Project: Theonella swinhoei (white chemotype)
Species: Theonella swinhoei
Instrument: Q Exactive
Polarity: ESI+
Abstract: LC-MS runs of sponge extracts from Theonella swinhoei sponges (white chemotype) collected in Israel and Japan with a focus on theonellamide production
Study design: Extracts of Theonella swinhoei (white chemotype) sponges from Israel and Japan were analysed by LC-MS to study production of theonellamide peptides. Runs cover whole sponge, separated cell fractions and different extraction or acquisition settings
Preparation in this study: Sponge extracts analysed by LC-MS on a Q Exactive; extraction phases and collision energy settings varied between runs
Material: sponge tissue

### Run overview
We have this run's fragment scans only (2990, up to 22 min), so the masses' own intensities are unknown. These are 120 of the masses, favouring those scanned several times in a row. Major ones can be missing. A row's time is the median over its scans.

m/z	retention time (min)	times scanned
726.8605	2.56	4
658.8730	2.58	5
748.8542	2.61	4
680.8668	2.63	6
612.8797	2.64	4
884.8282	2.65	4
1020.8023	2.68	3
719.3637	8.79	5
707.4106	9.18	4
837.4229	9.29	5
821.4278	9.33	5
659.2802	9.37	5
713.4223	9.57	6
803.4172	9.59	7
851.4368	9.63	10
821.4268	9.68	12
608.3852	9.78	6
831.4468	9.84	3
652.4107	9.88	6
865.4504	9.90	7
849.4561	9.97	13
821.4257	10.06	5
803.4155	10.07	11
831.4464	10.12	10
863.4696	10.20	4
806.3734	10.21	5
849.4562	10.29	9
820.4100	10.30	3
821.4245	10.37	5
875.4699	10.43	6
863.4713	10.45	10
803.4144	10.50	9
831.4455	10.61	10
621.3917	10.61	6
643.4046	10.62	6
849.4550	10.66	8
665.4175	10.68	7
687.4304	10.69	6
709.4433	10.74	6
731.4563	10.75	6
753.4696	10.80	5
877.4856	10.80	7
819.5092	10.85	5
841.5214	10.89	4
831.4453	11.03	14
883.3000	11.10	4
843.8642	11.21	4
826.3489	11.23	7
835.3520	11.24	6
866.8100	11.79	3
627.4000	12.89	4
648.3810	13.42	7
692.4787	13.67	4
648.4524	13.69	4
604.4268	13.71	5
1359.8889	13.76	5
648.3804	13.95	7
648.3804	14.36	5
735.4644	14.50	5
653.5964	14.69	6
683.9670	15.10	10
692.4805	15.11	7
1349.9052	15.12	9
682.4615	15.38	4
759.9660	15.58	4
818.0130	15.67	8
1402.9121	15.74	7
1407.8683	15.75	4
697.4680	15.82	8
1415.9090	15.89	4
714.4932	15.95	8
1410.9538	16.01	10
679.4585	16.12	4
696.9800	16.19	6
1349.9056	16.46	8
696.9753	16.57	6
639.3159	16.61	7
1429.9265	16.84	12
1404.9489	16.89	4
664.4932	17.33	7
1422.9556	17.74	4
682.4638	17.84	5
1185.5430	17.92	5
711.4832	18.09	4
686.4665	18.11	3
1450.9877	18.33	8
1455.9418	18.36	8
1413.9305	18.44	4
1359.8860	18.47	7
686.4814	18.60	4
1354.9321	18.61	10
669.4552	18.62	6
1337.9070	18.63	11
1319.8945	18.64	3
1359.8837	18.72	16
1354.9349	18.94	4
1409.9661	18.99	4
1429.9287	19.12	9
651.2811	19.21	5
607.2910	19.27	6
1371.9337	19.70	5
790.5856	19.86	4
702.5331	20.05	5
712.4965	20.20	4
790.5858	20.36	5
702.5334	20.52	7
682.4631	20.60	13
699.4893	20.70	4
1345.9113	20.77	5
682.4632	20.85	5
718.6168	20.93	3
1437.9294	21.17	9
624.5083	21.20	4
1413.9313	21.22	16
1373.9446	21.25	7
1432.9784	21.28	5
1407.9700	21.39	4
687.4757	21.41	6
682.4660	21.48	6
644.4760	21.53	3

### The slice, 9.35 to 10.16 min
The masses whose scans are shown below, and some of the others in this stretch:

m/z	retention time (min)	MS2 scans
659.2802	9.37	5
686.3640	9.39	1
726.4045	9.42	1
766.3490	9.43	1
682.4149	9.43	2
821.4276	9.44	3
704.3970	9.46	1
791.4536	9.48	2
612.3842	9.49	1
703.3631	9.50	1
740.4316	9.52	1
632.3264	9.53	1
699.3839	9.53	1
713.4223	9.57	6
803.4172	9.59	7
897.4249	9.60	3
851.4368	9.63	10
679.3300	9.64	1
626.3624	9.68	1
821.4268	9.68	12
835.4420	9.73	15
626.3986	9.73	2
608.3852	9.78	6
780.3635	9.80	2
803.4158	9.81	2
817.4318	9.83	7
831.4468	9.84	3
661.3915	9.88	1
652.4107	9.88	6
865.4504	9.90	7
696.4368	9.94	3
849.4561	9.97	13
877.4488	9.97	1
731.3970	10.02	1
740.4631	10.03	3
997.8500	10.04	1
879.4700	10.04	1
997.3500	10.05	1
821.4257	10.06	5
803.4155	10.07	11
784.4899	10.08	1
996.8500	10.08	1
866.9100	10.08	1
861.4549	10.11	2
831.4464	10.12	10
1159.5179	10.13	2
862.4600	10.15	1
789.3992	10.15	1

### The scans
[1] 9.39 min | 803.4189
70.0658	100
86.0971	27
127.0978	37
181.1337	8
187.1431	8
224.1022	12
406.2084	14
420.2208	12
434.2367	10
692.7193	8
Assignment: Small ions: 127.0978 C5H11N4+, 86.0971 C5H12N+, 70.0658 C4H8N+. Possible markers: 86.0971 (leucine or isoleucine immonium), 70.0658 (proline immonium). Formula: undetermined. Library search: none.

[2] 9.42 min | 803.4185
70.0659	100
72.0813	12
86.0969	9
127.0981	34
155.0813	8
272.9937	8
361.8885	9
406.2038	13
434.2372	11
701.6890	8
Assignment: Small ions: 127.0981 C5H11N4+, 86.0969 C5H12N+, 72.0813 C4H10N+, 70.0659 C4H8N+. Possible markers: 70.0659 (proline immonium). Formula: undetermined. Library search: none.

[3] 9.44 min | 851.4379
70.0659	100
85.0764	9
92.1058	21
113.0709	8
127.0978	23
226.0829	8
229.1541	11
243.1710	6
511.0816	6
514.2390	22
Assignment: Small ions: 127.0978 C5H11N4+, 113.0709 C5H9N2O+, 85.0764 C4H9N2+, 70.0659 C4H8N+. Possible markers: 70.0659 (proline immonium). Formula: undetermined. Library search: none.

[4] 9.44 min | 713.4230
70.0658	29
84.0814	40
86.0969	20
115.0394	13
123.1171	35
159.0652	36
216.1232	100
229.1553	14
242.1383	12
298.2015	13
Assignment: Peaks explained: 216.1232 C10H18NO4+, 84.0814 C5H10N+. Best ion formula, uncertain: C36H61N2O12+.

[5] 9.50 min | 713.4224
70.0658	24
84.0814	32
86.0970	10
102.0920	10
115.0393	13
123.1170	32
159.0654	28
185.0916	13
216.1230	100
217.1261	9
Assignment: Fragment formulas: 216.1230 C10H18NO4+, 84.0814 C5H10N+. Best ion formula, uncertain: C36H61N2O12+.

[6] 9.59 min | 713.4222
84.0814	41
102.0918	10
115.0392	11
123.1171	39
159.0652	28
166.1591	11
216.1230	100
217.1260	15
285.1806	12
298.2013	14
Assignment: Peaks explained: 216.1230 C10H18NO4+, 84.0814 C5H10N+. Best ion formula, uncertain: C36H61N2O12+.

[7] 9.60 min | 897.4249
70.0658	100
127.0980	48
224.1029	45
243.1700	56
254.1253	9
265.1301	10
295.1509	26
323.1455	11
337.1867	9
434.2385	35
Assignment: Small ions: 127.0980 C5H11N4+, 70.0658 C4H8N+. Possible markers: 70.0658 (proline immonium). Formula: undetermined. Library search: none.

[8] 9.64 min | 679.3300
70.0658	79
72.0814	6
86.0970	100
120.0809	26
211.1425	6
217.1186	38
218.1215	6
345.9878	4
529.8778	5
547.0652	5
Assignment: Small ions: 120.0809 C8H10N+, 86.0970 C5H12N+, 72.0814 C4H10N+, 70.0658 C4H8N+. Possible markers: 120.0809 (phenylalanine immonium), 86.0970 (leucine or isoleucine immonium), 70.0658 (proline immonium). Formula: undetermined. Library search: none.

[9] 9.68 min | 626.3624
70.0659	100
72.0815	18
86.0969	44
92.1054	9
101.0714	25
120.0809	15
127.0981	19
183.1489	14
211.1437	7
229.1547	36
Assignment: Small ions: 127.0981 C5H11N4+, 101.0714 C4H9N2O+, 86.0969 C5H12N+, 72.0815 C4H10N+, 70.0659 C4H8N+. Possible markers: 86.0969 (leucine or isoleucine immonium), 70.0659 (proline immonium). Formula: undetermined. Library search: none.

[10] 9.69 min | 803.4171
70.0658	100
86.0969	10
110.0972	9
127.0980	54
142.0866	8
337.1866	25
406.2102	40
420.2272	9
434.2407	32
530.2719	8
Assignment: Small ions: 142.0866 C7H12NO2+, 127.0980 C5H11N4+, 110.0972 C7H12N+, 86.0969 C5H12N+, 70.0658 C4H8N+. Possible markers: 70.0658 (proline immonium). Formula: undetermined. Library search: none.

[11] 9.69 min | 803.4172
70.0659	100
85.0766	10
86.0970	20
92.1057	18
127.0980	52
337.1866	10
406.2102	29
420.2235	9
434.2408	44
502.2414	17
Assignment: Small ions: 127.0980 C5H11N4+, 86.0970 C5H12N+, 85.0766 C4H9N2+, 70.0659 C4H8N+. Possible markers: 86.0970 (leucine or isoleucine immonium), 70.0659 (proline immonium). Formula: undetermined. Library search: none.

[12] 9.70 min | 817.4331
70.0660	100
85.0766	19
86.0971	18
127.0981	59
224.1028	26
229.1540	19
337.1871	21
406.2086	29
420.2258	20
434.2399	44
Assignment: Small ions: 127.0981 C5H11N4+, 86.0971 C5H12N+, 85.0766 C4H9N2+, 70.0660 C4H8N+. Possible markers: 86.0971 (leucine or isoleucine immonium), 70.0660 (proline immonium). Formula: undetermined. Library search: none.

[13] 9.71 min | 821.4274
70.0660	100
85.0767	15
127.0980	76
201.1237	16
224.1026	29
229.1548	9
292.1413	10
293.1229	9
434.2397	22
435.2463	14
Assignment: Small ions: 127.0980 C5H11N4+, 85.0767 C4H9N2+, 70.0660 C4H8N+. Possible markers: 70.0660 (proline immonium). Formula: undetermined. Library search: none.

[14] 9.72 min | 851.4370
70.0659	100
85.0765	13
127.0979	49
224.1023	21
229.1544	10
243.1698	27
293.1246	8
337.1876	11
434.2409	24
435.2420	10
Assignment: Small ions: 127.0979 C5H11N4+, 85.0765 C4H9N2+, 70.0659 C4H8N+. Possible markers: 70.0659 (proline immonium). Formula: undetermined. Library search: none.

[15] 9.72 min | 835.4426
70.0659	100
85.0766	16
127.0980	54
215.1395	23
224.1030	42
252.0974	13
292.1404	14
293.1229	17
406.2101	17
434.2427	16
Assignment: Small ions: 127.0980 C5H11N4+, 85.0766 C4H9N2+, 70.0659 C4H8N+. Possible markers: 70.0659 (proline immonium). Formula: undetermined. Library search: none.

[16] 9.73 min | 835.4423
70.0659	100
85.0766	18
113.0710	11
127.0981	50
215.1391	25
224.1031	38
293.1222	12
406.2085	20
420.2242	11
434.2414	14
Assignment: Small ions: 127.0981 C5H11N4+, 113.0710 C5H9N2O+, 85.0766 C4H9N2+, 70.0659 C4H8N+. Possible markers: 70.0659 (proline immonium). Formula: undetermined. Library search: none.

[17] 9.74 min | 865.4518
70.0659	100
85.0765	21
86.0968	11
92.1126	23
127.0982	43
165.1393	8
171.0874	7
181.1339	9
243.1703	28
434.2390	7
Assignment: Small ions: 165.1393 C10H17N2+, 127.0982 C5H11N4+, 86.0968 C5H12N+, 85.0765 C4H9N2+, 70.0659 C4H8N+. Possible markers: 70.0659 (proline immonium). Formula: undetermined. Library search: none.

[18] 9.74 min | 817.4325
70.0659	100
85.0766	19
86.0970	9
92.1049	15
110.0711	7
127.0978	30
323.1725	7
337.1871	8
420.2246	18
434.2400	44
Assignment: Small ions: 127.0978 C5H11N4+, 110.0711 C5H8N3+, 86.0970 C5H12N+, 85.0766 C4H9N2+, 70.0659 C4H8N+. Possible markers: 70.0659 (proline immonium). Formula: undetermined. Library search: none.

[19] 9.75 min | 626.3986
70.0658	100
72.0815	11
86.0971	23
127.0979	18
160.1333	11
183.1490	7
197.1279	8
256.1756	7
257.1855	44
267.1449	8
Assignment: Fragments: 86.0971 C5H12N+, 70.0658 C4H8N+. Ion formula C28H52N9O7+; adduct and structure open. Class: Polypeptides.

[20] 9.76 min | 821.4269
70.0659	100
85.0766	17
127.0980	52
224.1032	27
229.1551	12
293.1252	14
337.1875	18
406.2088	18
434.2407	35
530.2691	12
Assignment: Small ions: 127.0980 C5H11N4+, 85.0766 C4H9N2+, 70.0659 C4H8N+. Possible markers: 70.0659 (proline immonium). Formula: undetermined. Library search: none.

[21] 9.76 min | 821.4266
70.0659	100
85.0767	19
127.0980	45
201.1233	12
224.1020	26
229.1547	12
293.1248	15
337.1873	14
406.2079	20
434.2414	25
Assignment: Small ions: 127.0980 C5H11N4+, 85.0767 C4H9N2+, 70.0659 C4H8N+. Possible markers: 70.0659 (proline immonium). Formula: undetermined. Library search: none.

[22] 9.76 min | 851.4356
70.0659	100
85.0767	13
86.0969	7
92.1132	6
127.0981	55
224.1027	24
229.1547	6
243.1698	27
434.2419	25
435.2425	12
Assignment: Small ions: 127.0981 C5H11N4+, 86.0969 C5H12N+, 85.0767 C4H9N2+, 70.0659 C4H8N+. Possible markers: 70.0659 (proline immonium). Formula: undetermined. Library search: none.

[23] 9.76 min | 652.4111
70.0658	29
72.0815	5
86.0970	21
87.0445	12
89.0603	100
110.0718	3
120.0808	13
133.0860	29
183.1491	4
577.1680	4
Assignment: Peaks explained: 133.0860 C6H13O3+, 89.0603 C4H9O2+, 87.0445 C4H7O2+. Best ion formula, uncertain: C28H62NO15+. Class: Organooxygen compounds.

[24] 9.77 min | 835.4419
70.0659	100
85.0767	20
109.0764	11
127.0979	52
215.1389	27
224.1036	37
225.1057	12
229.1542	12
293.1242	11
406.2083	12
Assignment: Small ions: 127.0979 C5H11N4+, 109.0764 C6H9N2+, 85.0767 C4H9N2+, 70.0659 C4H8N+. Possible markers: 70.0659 (proline immonium). Formula: undetermined. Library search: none.

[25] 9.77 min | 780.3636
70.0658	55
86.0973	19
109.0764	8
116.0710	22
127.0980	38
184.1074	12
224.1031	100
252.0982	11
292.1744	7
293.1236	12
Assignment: Small ions: 127.0980 C5H11N4+, 116.0710 C5H10NO2+, 109.0764 C6H9N2+, 86.0973 C5H12N+, 70.0658 C4H8N+. Possible markers: 86.0973 (leucine or isoleucine immonium), 70.0658 (proline immonium). Formula: undetermined. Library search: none.

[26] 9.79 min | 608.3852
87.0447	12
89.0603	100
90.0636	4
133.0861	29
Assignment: [M+NH4]+ of C26H54O14. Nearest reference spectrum HO-PEG13-OH, OCCOCCOCCOCCOCCOCCOCCOCCOCCOCCOCCOCCOCCO; the fit is partial, so an isomer is as likely.

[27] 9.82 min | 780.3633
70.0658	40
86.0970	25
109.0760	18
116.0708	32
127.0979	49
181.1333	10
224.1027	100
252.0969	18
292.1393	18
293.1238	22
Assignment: Small ions: 127.0979 C5H11N4+, 116.0708 C5H10NO2+, 109.0760 C6H9N2+, 86.0970 C5H12N+, 70.0658 C4H8N+. Possible markers: 86.0970 (leucine or isoleucine immonium), 70.0658 (proline immonium). Formula: undetermined. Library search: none.

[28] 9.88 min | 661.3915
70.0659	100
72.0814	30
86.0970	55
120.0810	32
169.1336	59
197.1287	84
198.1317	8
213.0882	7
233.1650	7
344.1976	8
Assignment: Assigned ions: 197.1287 C10H17N2O2+, 169.1336 C9H17N2O+, 86.0970 C5H12N+, 70.0659 C4H8N+. C33H53N6O8+; most likely C33H52N6O8 as [M+H]+. No structure assigned.

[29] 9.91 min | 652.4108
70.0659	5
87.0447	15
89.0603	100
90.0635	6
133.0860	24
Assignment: Assigned product ions: 133.0860 C6H13O3+, 89.0603 C4H9O2+, 87.0447 C4H7O2+. [M+NH4]+ of C28H58O15, probably HO-PEG14-OH, OCCOCCOCCOCCOCCOCCOCCOCCOCCOCCOCCOCCOCCOCCO. Class: Organooxygen compounds.
Structure candidates for C28H58O15 [M+NH4]+, most likely first: HO-PEG14-OH, OCCOCCOCCOCCOCCOCCOCCOCCOCCOCCOCCOCCOCCOCCO 0.85; none of these 0.15

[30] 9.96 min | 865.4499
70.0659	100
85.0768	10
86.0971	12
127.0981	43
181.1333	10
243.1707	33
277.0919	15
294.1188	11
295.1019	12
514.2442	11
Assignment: Small ions: 127.0981 C5H11N4+, 86.0971 C5H12N+, 85.0768 C4H9N2+, 70.0659 C4H8N+. Possible markers: 70.0659 (proline immonium). Formula: undetermined. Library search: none.

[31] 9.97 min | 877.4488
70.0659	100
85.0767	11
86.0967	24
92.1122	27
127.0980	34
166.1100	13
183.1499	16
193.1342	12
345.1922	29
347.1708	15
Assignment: Small ions: 127.0980 C5H11N4+, 86.0967 C5H12N+, 85.0767 C4H9N2+, 70.0659 C4H8N+. Possible markers: 86.0967 (leucine or isoleucine immonium), 70.0659 (proline immonium). Formula: undetermined. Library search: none.

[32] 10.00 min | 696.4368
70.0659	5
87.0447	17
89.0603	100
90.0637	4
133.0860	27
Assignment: Peaks explained: 133.0860 C6H13O3+, 89.0603 C4H9O2+, 87.0447 C4H7O2+. [M+NH4]+ of C30H62O16, probably HO-PEG15-OH, OCCOCCOCCOCCOCCOCCOCCOCCOCCOCCOCCOCCOCCOCCOCCO. Class: Organooxygen compounds.
Structure candidates for C30H62O16 [M+NH4]+, most likely first: HO-PEG15-OH, OCCOCCOCCOCCOCCOCCOCCOCCOCCOCCOCCOCCOCCOCCOCCO 0.88; none of these 0.12

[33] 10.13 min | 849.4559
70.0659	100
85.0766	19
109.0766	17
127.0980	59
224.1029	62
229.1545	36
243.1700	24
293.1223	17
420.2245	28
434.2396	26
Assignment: Small ions: 127.0980 C5H11N4+, 109.0766 C6H9N2+, 85.0766 C4H9N2+, 70.0659 C4H8N+. Possible markers: 70.0659 (proline immonium). Formula: undetermined. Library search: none.

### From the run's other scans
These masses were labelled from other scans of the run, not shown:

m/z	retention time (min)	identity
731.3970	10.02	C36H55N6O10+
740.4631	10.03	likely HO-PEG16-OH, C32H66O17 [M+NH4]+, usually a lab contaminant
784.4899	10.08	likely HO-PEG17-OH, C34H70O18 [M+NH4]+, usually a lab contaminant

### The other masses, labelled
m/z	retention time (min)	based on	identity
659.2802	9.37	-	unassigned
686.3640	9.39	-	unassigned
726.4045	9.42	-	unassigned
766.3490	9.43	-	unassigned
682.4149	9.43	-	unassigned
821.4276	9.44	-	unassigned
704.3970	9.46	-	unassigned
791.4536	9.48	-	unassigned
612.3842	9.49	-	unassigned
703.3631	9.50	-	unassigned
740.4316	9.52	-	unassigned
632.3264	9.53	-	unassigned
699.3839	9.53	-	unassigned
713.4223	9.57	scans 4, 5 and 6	tentatively C36H61N2O12+
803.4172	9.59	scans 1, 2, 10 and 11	unassigned
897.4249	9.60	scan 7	unassigned
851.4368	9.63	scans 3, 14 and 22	unassigned
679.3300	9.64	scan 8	unassigned
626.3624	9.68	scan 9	unassigned
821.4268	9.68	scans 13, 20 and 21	unassigned
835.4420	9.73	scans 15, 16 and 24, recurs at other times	unassigned (perhaps background, or a peak's tail)
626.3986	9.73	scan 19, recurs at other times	C28H52N9O7+ (perhaps background, or a peak's tail)
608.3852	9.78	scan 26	tentatively HO-PEG13-OH or an isomer, C26H54O14 [M+NH4]+, usually a lab contaminant
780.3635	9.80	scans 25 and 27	unassigned
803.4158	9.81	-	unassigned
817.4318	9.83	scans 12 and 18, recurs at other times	unassigned (perhaps background, or a peak's tail)
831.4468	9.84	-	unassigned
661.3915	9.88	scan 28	probably C33H52N6O8 [M+H]+
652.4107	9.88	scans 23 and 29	likely HO-PEG14-OH, C28H58O15 [M+NH4]+, usually a lab contaminant
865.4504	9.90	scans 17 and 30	unassigned
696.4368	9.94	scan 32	likely HO-PEG15-OH, C30H62O16 [M+NH4]+, usually a lab contaminant
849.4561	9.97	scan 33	unassigned
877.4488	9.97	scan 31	unassigned
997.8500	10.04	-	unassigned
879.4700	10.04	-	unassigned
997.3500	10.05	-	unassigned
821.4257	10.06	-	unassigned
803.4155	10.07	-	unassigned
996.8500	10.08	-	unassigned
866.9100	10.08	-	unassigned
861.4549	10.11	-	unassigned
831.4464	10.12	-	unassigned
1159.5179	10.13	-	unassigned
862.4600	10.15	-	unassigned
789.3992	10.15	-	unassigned